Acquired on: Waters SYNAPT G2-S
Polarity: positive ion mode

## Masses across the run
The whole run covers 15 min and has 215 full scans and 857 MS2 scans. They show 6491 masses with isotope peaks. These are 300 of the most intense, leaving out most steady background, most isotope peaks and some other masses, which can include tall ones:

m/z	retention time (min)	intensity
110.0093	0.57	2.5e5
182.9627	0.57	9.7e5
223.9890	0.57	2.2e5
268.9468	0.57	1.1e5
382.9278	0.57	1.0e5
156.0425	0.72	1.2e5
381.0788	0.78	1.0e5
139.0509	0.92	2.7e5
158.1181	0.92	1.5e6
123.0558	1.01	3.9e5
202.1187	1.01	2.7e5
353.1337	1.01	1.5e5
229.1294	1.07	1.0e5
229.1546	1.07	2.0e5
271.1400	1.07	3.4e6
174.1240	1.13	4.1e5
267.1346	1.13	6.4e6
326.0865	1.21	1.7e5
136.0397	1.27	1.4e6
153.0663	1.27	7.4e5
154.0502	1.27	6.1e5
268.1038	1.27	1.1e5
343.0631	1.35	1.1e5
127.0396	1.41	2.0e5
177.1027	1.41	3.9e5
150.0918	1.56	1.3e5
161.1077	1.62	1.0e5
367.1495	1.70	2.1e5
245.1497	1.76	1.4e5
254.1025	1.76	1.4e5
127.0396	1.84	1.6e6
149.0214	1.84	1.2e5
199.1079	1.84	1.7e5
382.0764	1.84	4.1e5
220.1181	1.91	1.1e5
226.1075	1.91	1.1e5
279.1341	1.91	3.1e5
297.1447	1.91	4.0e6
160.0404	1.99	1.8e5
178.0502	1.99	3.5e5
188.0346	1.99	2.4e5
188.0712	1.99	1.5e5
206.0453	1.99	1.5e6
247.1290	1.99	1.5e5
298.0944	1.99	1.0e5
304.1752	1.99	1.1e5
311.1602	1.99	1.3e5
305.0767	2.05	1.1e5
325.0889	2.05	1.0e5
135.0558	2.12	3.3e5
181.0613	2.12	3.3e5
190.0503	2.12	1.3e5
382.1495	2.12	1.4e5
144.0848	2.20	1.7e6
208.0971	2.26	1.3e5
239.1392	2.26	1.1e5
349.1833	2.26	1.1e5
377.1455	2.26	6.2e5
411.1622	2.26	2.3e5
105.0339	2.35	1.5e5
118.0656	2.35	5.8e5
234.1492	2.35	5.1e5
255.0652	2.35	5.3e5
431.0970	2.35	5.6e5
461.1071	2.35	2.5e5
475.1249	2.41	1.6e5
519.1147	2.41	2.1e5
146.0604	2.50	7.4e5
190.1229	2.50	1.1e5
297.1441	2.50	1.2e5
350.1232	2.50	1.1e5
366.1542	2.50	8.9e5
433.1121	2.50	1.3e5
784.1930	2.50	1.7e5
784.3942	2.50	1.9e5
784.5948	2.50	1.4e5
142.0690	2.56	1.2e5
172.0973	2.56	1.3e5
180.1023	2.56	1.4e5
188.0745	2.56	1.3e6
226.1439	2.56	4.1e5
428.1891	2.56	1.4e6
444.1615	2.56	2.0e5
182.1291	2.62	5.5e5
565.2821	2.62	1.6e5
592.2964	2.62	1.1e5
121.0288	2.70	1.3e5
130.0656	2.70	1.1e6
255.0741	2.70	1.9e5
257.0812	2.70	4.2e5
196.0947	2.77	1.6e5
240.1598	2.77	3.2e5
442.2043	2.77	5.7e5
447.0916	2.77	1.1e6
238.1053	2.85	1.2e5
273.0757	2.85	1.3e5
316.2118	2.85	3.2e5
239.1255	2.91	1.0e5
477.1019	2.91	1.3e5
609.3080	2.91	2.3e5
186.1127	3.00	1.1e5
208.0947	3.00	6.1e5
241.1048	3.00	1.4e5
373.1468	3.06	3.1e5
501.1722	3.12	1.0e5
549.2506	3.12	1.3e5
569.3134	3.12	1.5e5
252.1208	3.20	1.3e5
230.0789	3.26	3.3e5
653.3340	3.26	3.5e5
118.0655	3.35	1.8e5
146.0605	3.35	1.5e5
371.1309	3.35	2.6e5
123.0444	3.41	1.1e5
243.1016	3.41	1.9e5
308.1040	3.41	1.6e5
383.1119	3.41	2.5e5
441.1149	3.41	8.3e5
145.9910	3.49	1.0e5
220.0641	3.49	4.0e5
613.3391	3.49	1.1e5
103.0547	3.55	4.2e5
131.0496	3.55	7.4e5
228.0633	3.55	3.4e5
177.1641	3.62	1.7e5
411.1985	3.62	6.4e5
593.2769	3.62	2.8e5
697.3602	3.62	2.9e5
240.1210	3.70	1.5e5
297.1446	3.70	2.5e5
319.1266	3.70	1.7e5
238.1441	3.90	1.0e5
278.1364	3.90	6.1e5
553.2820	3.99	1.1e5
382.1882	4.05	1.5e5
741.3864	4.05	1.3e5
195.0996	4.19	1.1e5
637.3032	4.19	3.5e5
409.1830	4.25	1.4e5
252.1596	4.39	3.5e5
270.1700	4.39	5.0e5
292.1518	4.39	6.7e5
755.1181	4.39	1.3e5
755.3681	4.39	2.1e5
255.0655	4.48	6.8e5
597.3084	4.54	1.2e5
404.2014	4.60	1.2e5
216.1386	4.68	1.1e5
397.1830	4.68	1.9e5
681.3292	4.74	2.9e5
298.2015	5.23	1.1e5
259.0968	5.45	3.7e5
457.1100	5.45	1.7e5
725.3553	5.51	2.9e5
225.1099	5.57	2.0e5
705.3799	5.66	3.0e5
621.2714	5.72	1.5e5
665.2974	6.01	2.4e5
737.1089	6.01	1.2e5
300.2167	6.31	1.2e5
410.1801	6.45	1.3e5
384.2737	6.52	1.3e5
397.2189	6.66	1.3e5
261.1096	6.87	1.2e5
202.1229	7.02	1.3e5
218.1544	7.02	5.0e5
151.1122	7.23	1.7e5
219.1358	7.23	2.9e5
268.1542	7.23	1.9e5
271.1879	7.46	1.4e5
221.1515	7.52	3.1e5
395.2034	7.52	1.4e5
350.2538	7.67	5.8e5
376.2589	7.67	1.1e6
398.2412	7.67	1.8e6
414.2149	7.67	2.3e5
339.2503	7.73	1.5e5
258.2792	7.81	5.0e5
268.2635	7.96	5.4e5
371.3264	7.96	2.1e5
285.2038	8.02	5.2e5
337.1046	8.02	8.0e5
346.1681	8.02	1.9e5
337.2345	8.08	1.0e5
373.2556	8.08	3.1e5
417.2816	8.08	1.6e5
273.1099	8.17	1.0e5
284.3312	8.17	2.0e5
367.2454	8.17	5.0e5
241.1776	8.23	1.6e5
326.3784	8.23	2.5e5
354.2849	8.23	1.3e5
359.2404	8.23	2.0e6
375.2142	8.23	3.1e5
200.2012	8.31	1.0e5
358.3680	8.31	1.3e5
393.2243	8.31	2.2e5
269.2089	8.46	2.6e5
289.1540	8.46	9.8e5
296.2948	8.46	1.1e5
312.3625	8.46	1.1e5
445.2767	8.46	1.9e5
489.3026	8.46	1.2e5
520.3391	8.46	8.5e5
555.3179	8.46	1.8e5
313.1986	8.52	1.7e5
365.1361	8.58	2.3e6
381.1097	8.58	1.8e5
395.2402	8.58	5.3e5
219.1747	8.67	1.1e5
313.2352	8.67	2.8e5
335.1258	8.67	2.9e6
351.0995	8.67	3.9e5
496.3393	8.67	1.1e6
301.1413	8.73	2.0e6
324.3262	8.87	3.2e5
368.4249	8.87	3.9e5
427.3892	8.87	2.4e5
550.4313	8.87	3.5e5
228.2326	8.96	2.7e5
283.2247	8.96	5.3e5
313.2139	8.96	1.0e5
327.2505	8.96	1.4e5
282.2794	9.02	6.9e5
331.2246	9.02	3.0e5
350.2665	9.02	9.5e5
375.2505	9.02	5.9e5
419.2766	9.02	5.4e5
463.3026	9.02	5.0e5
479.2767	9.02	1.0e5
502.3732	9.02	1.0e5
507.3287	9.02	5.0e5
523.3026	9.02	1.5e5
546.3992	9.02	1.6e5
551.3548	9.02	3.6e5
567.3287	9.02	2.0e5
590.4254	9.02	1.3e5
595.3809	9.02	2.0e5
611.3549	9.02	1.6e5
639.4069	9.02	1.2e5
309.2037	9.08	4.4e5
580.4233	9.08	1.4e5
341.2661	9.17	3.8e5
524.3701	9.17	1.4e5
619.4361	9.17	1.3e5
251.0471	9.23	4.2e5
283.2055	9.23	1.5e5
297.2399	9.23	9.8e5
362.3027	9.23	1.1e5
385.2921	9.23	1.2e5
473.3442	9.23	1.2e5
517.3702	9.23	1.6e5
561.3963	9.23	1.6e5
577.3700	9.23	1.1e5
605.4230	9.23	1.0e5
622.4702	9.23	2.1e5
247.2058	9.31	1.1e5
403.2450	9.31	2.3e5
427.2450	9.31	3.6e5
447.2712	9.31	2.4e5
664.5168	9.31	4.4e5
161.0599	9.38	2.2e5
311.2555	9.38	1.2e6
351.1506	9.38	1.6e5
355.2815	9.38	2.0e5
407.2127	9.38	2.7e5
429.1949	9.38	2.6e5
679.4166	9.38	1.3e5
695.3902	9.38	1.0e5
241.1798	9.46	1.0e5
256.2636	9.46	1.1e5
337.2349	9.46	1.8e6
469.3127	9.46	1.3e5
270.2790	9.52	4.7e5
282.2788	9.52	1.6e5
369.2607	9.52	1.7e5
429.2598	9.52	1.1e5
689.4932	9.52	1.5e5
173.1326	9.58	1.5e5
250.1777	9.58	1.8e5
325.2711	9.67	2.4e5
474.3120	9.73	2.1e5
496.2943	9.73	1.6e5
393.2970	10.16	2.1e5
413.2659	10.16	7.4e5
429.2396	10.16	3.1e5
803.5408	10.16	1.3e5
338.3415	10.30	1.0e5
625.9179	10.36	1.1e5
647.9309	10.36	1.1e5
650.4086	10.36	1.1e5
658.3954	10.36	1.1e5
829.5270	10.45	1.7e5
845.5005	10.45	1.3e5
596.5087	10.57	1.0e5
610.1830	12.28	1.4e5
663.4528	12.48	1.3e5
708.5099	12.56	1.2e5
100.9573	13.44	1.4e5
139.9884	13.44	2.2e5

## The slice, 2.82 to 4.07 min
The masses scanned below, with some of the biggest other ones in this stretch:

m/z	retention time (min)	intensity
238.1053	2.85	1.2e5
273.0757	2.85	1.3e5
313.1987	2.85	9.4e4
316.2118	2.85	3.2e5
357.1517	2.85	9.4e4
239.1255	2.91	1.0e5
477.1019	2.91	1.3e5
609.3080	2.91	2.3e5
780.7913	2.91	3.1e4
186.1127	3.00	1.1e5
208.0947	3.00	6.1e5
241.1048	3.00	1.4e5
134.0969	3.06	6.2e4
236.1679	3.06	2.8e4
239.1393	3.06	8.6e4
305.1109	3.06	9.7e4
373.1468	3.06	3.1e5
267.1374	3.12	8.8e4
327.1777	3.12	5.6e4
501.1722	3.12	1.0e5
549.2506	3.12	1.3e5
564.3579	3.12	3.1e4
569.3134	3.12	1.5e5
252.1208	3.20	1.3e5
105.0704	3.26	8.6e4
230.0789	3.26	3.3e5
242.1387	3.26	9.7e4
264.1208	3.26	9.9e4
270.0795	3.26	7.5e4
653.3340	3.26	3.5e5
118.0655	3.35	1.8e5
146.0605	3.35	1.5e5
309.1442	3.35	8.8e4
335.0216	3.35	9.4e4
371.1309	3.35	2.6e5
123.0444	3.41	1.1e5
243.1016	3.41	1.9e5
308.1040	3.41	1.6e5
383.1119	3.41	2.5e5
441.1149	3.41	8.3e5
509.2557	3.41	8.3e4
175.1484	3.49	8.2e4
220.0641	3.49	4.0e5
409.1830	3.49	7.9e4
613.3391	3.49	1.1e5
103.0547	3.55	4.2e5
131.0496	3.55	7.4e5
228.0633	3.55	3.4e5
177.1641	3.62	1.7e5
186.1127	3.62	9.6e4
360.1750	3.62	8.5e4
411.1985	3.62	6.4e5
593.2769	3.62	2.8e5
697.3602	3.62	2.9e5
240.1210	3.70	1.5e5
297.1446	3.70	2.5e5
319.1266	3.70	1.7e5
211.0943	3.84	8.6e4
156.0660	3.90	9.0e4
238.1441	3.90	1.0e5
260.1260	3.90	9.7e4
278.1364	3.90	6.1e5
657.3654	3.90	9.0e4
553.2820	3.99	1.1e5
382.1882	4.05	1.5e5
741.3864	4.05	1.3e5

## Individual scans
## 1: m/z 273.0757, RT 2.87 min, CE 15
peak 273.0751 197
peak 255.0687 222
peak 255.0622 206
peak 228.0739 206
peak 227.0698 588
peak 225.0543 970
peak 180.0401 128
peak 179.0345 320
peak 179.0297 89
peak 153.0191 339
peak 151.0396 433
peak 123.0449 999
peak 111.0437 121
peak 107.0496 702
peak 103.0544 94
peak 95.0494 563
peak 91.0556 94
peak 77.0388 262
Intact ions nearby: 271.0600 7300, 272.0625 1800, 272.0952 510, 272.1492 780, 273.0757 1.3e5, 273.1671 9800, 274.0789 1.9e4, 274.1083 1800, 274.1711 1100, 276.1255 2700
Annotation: C15H13O5+; most likely C15H12O5 as [M+H]+. No structure assigned. Confidence 0.92. Class: Isoflavonoids.
Annotated peaks:
- 77.0388: C6H5+
- 91.0556: C7H7+
- 95.0494: C6H7O+
- 103.0544: C8H7+
- 107.0496: C7H7O+
- 111.0437: C6H7O2+
- 123.0449: C7H7O2+
- 151.0396: C8H7O3+
- 153.0191: C7H5O4+
- 179.0345: C9H7O4+ (loss of C6H6O)
- 225.0543: C14H9O3+ (loss of CH4O2)
- 227.0698: C14H11O3+ (loss of CH2O2)
- 255.0687: C15H11O4+ (loss of H2O)
- 273.0751: C15H13O5+ (precursor)
Candidates for C15H12O5 [M+H]+, with the chance of each:
- BIDD:ER0071, O=C1c2c(O)cc(O)cc2OCC1c1ccc(O)cc1 (0.52)
- 6-Hydroxydihydrodaidzein, O=C1c2cc(O)c(O)cc2OCC1c1ccc(O)cc1 (0.18)
- 8-Hydroxydihydrodaidzein, O=C1c2ccc(O)c(O)c2OCC1c1ccc(O)cc1 (0.05)
- 7,8-dihydroxy-3-(4-hydroxyphenyl)-3,4-dihydrochromen-2-one, O=C1Oc2c(ccc(O)c2O)CC1c1ccc(O)cc1 (0.04)
- not listed (0.21)

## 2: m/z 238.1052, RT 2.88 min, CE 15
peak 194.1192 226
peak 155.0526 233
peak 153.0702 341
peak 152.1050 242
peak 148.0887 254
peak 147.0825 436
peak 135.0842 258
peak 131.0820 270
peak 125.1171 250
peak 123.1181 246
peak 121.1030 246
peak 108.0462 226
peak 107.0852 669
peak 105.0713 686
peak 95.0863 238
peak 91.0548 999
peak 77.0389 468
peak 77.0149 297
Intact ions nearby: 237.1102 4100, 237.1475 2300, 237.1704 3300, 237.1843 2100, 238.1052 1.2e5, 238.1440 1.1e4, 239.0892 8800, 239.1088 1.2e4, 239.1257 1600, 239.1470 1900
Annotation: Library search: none. No formula scored well. Losses from the precursor: C3H2O3 to 152.1050. By mass alone: 95.0863 C7H11+.

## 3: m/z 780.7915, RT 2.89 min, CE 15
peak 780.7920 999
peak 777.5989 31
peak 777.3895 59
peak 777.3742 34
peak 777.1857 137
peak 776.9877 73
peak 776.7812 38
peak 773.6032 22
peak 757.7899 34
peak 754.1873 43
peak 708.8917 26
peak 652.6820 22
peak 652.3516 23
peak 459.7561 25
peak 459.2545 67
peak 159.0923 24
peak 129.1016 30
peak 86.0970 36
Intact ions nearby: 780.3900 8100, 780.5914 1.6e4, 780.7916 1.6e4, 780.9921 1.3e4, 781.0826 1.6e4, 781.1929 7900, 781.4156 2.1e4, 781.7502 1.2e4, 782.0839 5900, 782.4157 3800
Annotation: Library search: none. No formula scored well. By mass alone: 86.0970 C5H12N+. Often a marker: 86.0970 (leucine or isoleucine immonium); isomers are possible. The spectrum may be mixed.

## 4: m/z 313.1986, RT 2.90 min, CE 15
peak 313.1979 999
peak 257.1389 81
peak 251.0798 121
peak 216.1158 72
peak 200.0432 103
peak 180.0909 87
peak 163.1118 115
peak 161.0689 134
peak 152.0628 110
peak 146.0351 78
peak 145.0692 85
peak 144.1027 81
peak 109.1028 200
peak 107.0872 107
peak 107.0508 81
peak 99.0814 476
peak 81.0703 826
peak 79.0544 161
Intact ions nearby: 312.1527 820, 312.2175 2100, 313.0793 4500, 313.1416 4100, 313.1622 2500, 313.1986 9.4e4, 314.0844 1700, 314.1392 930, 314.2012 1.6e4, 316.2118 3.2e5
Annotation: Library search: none. No formula scored well. By mass alone: 109.1028 C8H13+, 107.0872 C8H11+, 81.0703 C6H9+.

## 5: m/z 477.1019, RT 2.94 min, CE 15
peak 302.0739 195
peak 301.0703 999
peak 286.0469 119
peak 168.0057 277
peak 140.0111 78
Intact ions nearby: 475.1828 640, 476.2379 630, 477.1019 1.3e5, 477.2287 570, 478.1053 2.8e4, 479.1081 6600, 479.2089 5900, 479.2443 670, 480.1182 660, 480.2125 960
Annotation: Tentatively Chrysoeriol glucuronide, COc1cc(-c2cc(=O)c3c(O)cc(OC4OC(C(=O)O)C(O)C(O)C4O)cc3o2)ccc1O or a related isomer (C22H20O12, [M+H]+). Confidence 0.51. Class: Flavonoids.
Annotated peaks:
- 301.0703: C16H13O6+
Candidates for C22H20O12 [M+H]+, with the chance of each:
- Chrysoeriol glucuronide, COc1cc(-c2cc(=O)c3c(O)cc(OC4OC(C(=O)O)C(O)C(O)C4O)cc3o2)ccc1O (0.26)
- Diosmetin 7-glucuronide, COc1ccc(-c2cc(=O)c3c(O)cc(OC4OC(C(=O)O)C(O)C(O)C4O)cc3o2)cc1O (0.17)
- not listed (0.57)

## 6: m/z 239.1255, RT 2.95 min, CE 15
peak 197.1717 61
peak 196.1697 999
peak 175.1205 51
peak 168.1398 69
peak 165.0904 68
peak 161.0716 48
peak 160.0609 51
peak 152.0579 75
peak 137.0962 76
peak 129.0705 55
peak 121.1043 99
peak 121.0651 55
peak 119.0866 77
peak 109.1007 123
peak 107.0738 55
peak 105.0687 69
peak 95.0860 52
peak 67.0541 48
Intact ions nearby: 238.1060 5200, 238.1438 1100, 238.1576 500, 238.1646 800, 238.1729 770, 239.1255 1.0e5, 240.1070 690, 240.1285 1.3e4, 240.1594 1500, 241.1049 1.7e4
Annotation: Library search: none. No formula scored well. By mass alone: 95.0860 C7H11+.

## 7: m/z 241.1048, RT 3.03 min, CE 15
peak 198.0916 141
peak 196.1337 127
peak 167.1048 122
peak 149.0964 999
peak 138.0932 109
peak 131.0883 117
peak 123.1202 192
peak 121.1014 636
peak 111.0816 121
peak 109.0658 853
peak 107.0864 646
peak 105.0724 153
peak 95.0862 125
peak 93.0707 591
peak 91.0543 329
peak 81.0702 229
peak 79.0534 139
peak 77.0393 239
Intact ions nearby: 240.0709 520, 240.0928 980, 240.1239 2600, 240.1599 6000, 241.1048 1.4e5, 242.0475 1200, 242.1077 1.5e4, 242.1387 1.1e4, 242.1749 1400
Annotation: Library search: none. No formula scored well. Losses from the precursor: C2H2O3 to 167.1048, C6H10O5 to 79.0534. By mass alone: 95.0862 C7H11+, 81.0702 C6H9+, 77.0393 C6H5+.

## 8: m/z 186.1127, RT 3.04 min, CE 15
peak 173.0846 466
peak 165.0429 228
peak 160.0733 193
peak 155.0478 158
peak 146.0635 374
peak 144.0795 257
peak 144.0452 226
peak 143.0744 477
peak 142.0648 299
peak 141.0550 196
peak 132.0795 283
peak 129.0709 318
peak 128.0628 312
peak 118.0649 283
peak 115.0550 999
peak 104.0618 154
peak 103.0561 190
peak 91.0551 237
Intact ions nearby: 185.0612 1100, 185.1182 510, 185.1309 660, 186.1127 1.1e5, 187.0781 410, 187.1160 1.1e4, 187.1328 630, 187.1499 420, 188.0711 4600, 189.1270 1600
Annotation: Best ion formula, uncertain: C9H16NO3+. Much of the strong signal is not assigned to this ion.

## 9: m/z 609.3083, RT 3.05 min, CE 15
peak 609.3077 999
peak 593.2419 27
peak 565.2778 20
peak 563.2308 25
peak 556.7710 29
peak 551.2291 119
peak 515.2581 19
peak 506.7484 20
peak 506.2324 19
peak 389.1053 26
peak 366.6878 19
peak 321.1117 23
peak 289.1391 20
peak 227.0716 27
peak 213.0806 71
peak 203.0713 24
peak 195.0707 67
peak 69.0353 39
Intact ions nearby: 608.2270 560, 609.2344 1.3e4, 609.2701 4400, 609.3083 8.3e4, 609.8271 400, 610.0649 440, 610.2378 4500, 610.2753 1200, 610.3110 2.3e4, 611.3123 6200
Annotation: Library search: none. No formula scored well. By mass alone: 69.0353 C4H5O+.

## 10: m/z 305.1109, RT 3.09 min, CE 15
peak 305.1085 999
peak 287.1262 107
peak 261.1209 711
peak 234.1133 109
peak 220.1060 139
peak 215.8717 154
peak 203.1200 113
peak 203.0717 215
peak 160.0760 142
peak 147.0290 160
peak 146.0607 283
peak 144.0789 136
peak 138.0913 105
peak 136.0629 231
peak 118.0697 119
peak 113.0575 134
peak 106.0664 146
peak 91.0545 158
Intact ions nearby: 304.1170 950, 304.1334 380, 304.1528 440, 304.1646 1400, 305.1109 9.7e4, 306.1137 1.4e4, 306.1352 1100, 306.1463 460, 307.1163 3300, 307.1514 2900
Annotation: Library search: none. No formula scored well. Losses from the precursor: CO2 to 261.1209. By mass alone: 106.0664 C7H8N+.

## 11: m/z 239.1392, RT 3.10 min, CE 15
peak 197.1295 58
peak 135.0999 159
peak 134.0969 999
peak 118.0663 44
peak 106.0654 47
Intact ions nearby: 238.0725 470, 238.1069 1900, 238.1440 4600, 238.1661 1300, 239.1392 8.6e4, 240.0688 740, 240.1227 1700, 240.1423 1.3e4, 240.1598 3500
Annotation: C12H19N2O3+; most likely C12H18N2O3 as [M+H]+. No structure assigned. Confidence 0.96.
Annotated peaks:
- 106.0654: C7H8N+
- 118.0663: C8H8N+
- 134.0969: C9H12N+
- 197.1295: C10H17N2O2+ (loss of C2H2O)
Candidates for C12H18N2O3 [M+H]+, with the chance of each:
- CC(=O)NC(CCCCn1cccc1)C(=O)O (in silico) (0.21)
- not listed (0.79)

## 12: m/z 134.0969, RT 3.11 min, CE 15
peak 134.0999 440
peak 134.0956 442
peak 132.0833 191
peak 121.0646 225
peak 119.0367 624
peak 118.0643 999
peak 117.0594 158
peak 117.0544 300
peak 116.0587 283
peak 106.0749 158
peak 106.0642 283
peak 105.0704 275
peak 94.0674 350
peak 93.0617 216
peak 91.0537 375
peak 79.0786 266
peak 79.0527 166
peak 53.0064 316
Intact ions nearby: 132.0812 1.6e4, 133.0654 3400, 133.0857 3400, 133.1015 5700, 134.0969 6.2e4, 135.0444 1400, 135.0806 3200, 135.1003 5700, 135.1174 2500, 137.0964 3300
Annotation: Elutes with scan 11, whose fragments include this mass, so it may be a piece broken off in the ion source. Going by this scan only: Composition C9H12N+; not identified further. Possibly formed in the source. Much of the strong signal is not assigned to this ion.

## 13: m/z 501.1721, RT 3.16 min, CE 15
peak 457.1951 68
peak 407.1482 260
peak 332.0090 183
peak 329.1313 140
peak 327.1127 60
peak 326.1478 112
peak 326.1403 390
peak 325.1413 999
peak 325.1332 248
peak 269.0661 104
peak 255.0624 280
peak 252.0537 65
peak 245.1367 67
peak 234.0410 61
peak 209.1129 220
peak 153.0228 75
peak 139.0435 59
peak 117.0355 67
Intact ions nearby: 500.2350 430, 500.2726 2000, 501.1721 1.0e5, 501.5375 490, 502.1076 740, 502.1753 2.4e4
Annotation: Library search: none. No formula scored well. Losses from the precursor: C6H8O6 to 325.1413.

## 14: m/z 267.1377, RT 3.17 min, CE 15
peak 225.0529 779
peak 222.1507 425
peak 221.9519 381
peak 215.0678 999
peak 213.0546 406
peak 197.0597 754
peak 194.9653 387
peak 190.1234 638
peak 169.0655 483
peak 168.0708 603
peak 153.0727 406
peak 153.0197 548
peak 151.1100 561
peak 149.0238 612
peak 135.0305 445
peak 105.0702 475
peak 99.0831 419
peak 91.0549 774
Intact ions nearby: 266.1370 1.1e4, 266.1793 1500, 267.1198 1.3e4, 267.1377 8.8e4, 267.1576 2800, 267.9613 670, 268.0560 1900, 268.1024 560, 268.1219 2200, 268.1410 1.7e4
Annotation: Best ion formula, uncertain: C18H19O2+. A better scan would help confirm this. Much of the strong signal is not assigned to this ion.

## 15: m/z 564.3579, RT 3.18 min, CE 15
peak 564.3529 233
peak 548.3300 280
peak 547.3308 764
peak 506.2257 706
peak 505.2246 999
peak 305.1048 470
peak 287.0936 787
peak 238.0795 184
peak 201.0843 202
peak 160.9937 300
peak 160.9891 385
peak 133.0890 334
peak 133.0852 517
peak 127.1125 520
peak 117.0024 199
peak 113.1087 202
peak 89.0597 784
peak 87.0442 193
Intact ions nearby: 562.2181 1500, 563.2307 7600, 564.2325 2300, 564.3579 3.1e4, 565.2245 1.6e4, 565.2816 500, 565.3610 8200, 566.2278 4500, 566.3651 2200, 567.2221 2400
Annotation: Best ion formula, uncertain: C24H54NO13+.

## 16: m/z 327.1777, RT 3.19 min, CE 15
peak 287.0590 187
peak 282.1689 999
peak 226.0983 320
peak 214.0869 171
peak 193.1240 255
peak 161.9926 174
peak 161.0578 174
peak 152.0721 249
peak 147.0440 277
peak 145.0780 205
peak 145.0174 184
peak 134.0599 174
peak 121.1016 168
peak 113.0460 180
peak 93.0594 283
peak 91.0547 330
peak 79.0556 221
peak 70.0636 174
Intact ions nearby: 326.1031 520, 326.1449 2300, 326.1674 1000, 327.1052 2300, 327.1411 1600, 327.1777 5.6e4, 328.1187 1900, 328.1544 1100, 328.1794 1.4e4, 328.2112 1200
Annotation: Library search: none. No formula scored well. By mass alone: 91.0547 C7H7+, 79.0556 C6H7+. Often a marker: 91.0547 (benzyl or tropylium); isomers are possible.

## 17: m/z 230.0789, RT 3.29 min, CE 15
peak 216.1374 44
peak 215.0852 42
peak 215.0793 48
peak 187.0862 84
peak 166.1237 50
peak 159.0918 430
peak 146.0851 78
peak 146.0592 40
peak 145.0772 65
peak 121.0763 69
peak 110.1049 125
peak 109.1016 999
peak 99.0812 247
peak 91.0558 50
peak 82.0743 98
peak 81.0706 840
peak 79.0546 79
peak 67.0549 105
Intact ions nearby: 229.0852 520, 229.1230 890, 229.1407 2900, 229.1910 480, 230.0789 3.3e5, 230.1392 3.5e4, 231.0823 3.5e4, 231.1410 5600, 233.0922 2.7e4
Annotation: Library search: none. No formula scored well. By mass alone: 81.0706 C6H9+, 79.0546 C6H7+, 67.0549 C5H7+.

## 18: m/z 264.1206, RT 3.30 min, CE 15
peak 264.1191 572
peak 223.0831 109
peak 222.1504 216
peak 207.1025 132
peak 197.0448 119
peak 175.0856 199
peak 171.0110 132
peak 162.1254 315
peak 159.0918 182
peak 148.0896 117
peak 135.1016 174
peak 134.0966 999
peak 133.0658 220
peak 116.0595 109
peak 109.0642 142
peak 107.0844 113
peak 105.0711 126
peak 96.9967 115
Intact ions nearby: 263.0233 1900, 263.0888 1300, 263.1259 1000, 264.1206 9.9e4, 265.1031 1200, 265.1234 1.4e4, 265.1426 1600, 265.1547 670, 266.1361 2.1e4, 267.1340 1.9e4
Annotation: Best ion formula, uncertain: C12H19NNaO4+. Another ion of the same compound would help confirm this. Confidence 0.82.
Annotated peaks:
- 105.0711: C8H9+
- 133.0658: C9H9O+
- 134.0966: C9H12N+
- 162.1254: C9H17NNa+
- 207.1025: C12H15O3+
- 264.1191: C12H19NNaO4+ (precursor)

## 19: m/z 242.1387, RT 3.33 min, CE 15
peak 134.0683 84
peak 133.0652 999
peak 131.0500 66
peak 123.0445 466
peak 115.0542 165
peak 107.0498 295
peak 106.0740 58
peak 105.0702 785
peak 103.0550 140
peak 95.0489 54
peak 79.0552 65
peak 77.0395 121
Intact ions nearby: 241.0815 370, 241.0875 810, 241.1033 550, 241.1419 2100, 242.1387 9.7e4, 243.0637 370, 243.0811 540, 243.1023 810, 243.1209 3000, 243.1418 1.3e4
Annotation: C12H20NO4+; most likely C12H16O4 as [M+NH4]+. No structure assigned. Confidence 0.84.
Annotated peaks:
- 77.0395: C6H5+
- 79.0552: C6H7+
- 95.0489: C6H7O+
- 103.0550: C8H7+
- 105.0702: C8H9+
- 107.0498: C7H7O+
- 115.0542: C9H7+
- 123.0445: C7H7O2+
- 131.0500: C9H7O+
- 133.0652: C9H9O+

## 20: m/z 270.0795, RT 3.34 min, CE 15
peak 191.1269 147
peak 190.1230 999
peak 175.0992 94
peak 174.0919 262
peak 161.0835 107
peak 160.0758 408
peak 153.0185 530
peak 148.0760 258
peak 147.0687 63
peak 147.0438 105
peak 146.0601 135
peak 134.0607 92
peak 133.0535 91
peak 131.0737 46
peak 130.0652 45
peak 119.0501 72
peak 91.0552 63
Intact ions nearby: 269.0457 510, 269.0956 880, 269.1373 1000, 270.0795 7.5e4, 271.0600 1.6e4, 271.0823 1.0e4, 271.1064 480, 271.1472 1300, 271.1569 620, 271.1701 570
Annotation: Composition C12H16NO4S+; not identified further. Confidence 0.92.
Annotated peaks:
- 91.0552: C7H7+
- 119.0501: C8H7O+
- 130.0652: C9H8N+
- 134.0607: C8H8NO+
- 146.0601: C9H8NO+
- 147.0438: C9H7O2+
- 148.0760: C9H10NO+
- 153.0185: C7H5O4+
- 160.0758: C10H10NO+
- 174.0919: C11H12NO+ (loss of CH4O3S)
- 190.1230: C12H16NO+ (loss of SO3)
Candidates for C12H15NO4S [M+H]+, with the chance of each:
- CC1=CC(C)(C)Nc2ccc(OS(=O)(=O)O)cc21 (in silico) (0.12)
- not listed (0.88)

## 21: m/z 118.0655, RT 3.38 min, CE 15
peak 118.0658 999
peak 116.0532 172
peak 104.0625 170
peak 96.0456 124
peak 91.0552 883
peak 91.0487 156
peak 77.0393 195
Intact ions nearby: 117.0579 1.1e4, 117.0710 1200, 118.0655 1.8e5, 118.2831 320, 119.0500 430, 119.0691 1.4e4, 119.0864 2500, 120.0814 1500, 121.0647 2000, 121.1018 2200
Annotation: Composition C8H8N+; not identified further. Confidence 0.99.
Annotated peaks:
- 77.0393: C6H5+ (loss of C2H3N)
- 91.0552: C7H7+ (loss of HCN)
- 118.0658: C8H8N+ (precursor)

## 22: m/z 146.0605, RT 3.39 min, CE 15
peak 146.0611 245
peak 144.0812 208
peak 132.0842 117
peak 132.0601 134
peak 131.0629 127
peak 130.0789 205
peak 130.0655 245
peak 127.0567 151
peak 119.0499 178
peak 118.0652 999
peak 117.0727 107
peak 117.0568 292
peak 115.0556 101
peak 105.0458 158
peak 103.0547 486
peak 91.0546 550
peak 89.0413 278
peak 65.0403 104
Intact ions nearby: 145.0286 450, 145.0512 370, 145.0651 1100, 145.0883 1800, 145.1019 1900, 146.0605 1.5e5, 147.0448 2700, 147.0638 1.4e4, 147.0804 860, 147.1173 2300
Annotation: Composition C9H8NO+; not identified further. Confidence 0.99.
Annotated peaks:
- 65.0403: C5H5+ (loss of C4H3NO)
- 91.0546: C7H7+ (loss of C2HNO)
- 103.0547: C8H7+ (loss of HNCO)
- 118.0652: C8H8N+ (loss of CO)
- 119.0499: C8H7O+ (loss of HCN)
- 146.0611: C9H8NO+ (precursor)

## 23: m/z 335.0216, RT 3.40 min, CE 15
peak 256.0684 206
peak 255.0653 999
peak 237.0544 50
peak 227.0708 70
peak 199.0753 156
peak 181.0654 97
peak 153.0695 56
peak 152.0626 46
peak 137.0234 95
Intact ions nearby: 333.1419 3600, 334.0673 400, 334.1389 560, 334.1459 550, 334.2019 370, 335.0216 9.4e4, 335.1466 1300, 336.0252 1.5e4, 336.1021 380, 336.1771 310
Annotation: C15H11O7S+; most likely C15H10O7S as [M+H]+. No structure assigned. Confidence 0.97.
Annotated peaks:
- 137.0234: C7H5O3+
- 153.0695: C12H9+
- 181.0654: C13H9O+
- 199.0753: C13H11O2+
- 227.0708: C14H11O3+
- 237.0544: C15H9O3+ (loss of H2O4S)
- 255.0653: C15H11O4+ (loss of SO3)
Candidates for C15H10O7S [M+H]+, with the chance of each:
- [3-(4-hydroxyphenyl)-4-oxochromen-7-yl] hydrogen sulfate, O=c1c(-c2ccc(O)cc2)coc2cc(OS(=O)(=O)O)ccc12 (0.19)
- Daidzein 4'-sulfate, O=c1c(-c2ccc(OS(=O)(=O)O)cc2)coc2cc(O)ccc12 (0.12)
- not listed (0.69)

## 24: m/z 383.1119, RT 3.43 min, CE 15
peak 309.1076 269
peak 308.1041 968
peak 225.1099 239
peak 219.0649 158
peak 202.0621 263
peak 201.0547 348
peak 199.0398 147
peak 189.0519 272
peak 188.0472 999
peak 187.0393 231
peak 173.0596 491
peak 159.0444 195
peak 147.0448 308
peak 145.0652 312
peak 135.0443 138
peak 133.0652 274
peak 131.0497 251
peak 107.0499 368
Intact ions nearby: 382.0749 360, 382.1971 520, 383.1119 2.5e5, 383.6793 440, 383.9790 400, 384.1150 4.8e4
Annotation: C21H19O7+; most likely C21H18O7 as [M+H]+. No structure assigned. Confidence 0.81.
Annotated peaks:
- 107.0499: C7H7O+
- 131.0497: C9H7O+
- 133.0652: C9H9O+
- 135.0443: C8H7O2+
- 145.0652: C10H9O+
- 147.0448: C9H7O2+
- 159.0444: C10H7O2+
- 173.0596: C11H9O2+
- 187.0393: C11H7O3+
- 199.0398: C12H7O3+
- 201.0547: C12H9O3+
- 219.0649: C12H11O4+

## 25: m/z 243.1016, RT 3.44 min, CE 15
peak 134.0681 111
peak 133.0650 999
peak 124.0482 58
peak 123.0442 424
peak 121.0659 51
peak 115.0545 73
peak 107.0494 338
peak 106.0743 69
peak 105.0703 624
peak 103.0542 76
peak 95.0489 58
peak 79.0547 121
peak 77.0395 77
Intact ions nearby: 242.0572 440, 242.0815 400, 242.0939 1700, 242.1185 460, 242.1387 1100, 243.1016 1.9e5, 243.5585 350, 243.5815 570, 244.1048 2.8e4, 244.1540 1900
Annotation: [M+H]+ of Equol (C15H14O3); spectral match. Oc1ccc(C2COc3cc(O)ccc3C2)cc1.
Annotated peaks:
- 77.0395: C6H5+ phenyl
- 79.0547: C6H7+
- 95.0489: C6H7O+ (piece *c1ccc(O)cc1)
- 105.0703: C8H9+
- 107.0494: C7H7O+ hydroxybenzyl
- 121.0659: C8H9O+
- 123.0442: C7H7O2+
- 133.0650: C9H9O+

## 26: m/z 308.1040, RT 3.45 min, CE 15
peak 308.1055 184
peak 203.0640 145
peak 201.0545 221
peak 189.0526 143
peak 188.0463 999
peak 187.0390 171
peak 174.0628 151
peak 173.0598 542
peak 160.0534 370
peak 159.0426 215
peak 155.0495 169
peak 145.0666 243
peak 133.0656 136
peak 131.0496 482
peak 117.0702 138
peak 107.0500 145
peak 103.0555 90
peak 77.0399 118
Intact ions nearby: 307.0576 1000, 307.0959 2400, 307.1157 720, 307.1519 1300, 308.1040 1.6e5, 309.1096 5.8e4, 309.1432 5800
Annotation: Appears at about the same time as scan 24, which has this ion among its fragments, so it may be a piece formed before the scan. Without that clue: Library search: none. Ranked ion formulas (unconfirmed): C17H14N3O3+ 0.27. By mass alone: 103.0555 C8H7+, 77.0399 C6H5+.

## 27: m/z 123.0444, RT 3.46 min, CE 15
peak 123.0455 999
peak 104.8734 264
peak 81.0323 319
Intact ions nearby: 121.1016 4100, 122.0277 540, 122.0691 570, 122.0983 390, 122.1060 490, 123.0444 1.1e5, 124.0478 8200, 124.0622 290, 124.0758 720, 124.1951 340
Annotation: Comes out with scan 25, whose fragments include this mass, so it may be a piece formed before the scan. From this scan alone: Composition C7H7O2+; not identified further. Possibly formed in the source. Confidence 0.93.
Annotated peaks:
- 81.0323: C5H5O+ (loss of C2H2O)
- 123.0455: C7H7O2+ (precursor)

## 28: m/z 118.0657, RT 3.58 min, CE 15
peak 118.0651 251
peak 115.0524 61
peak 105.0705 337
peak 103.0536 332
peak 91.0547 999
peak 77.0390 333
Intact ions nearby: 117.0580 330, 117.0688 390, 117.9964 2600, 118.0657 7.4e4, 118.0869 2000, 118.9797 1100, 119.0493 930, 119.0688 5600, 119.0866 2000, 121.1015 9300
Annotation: Comes out with scan 22, whose fragments include this mass, so it may be a piece formed before the scan. From this scan alone: Composition C8H8N+; not identified further. A better scan would help confirm this. Confidence 0.97.
Annotated peaks:
- 77.0390: C6H5+ (loss of C2H3N)
- 91.0547: C7H7+ (loss of HCN)
- 118.0651: C8H8N+ (precursor)

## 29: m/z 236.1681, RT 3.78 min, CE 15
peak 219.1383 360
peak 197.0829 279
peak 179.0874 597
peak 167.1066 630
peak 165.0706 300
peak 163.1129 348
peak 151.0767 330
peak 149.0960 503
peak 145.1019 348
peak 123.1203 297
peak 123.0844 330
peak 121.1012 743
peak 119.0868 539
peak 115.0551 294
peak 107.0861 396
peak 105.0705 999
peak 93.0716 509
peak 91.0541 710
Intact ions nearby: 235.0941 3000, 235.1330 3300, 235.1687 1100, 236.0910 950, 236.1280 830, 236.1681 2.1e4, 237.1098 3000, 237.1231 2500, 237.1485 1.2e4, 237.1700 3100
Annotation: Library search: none. Ranked ion formulas (unconfirmed): C11H26NO2S+ 0.34. By mass alone: 93.0716 C7H9+.

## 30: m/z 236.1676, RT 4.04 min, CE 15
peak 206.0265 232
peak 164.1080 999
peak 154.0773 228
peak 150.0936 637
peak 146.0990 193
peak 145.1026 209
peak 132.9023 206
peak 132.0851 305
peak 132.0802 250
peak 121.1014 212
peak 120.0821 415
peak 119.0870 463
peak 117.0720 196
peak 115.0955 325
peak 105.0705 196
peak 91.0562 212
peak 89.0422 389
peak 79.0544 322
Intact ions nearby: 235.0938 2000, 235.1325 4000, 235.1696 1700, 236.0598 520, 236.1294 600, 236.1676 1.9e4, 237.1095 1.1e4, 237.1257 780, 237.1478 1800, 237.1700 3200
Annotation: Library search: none. No formula scored well. By mass alone: 145.1026 C11H13+, 120.0821 C8H10N+, 119.0870 C9H11+. Often a marker: 120.0821 (phenylalanine immonium); isomers are possible.

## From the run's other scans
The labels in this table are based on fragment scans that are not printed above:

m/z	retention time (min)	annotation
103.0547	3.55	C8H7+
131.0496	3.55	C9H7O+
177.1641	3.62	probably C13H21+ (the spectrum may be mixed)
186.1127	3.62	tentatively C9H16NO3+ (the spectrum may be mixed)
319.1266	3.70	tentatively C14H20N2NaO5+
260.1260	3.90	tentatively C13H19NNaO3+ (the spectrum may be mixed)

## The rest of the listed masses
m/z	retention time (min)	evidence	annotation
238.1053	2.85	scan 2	unknown
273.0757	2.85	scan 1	probably C15H12O5 [M+H]+
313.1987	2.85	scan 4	unknown
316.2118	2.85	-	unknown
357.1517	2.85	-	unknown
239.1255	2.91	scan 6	unknown
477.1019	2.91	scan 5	tentatively Chrysoeriol glucuronide or an isomer, C22H20O12 [M+H]+
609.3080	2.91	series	likely a PEG-type polymer or detergent, in a series with steps of C2H4O
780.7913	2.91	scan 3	unknown
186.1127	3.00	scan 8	tentatively C9H16NO3+ (the spectrum may be mixed)
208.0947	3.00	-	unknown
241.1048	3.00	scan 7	unknown
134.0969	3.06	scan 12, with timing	C9H12N+, probably an in-source fragment of the molecule that gives 239.1393 (C12H18N2O3)
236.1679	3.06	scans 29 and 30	unknown
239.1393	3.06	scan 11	probably C12H18N2O3 [M+H]+
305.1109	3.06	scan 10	unknown
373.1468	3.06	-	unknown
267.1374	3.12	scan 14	tentatively C18H19O2+ (the spectrum may be mixed)
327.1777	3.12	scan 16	unknown
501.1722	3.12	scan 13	unknown
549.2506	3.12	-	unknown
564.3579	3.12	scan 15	tentatively C24H54NO13+
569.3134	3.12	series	likely a PEG-type polymer or detergent, in a series with steps of C2H4O
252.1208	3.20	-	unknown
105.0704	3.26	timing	probably an in-source fragment of the molecule that gives 242.1387 (C12H16O4)
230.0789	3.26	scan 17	unknown
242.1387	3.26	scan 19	probably C12H16O4 [M+NH4]+
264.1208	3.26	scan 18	tentatively C12H19NNaO4+
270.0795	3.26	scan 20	C12H16NO4S+
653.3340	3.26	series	likely a PEG-type polymer or detergent, in a series with steps of C2H4O
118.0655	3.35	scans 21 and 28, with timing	C8H8N+, probably an in-source fragment of the molecule that gives 146.0605 (C9H8NO+)
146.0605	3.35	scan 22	C9H8NO+
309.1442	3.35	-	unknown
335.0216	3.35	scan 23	probably C15H10O7S [M+H]+
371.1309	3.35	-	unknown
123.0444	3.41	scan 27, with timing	C7H7O2+, probably an in-source fragment of the molecule that gives 243.1016 (putatively Equol)
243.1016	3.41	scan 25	putatively Equol, C15H14O3 [M+H]+
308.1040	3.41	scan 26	unknown
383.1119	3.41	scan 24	probably C21H18O7 [M+H]+
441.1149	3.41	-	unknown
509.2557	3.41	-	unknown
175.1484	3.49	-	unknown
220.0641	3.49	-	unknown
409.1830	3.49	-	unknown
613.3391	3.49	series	likely a PEG-type polymer or detergent, in a series with steps of C2H4O
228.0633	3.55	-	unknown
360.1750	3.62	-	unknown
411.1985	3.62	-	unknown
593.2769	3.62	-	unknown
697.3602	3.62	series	likely a PEG-type polymer or detergent, in a series with steps of C2H4O
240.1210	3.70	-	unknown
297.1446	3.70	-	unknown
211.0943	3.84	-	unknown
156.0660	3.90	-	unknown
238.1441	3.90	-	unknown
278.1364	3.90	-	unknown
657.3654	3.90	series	likely a PEG-type polymer or detergent, in a series with steps of C2H4O
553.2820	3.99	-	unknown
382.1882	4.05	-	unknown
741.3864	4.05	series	likely a PEG-type polymer or detergent, in a series with steps of C2H4O

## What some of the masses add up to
- At 3.06 min, 2 masses probably come from one molecule, C12H18N2O3: 239.1393 [M+H]+ and 134.0969 fragment.
- At 3.26 min, 2 masses probably come from one molecule, C12H16O4: 242.1387 [M+NH4]+ and 105.0704 fragment.
- At 3.41 min, 2 masses probably come from one molecule, putatively Equol (C15H14O3): 243.1016 [M+H]+ and 123.0444 fragment.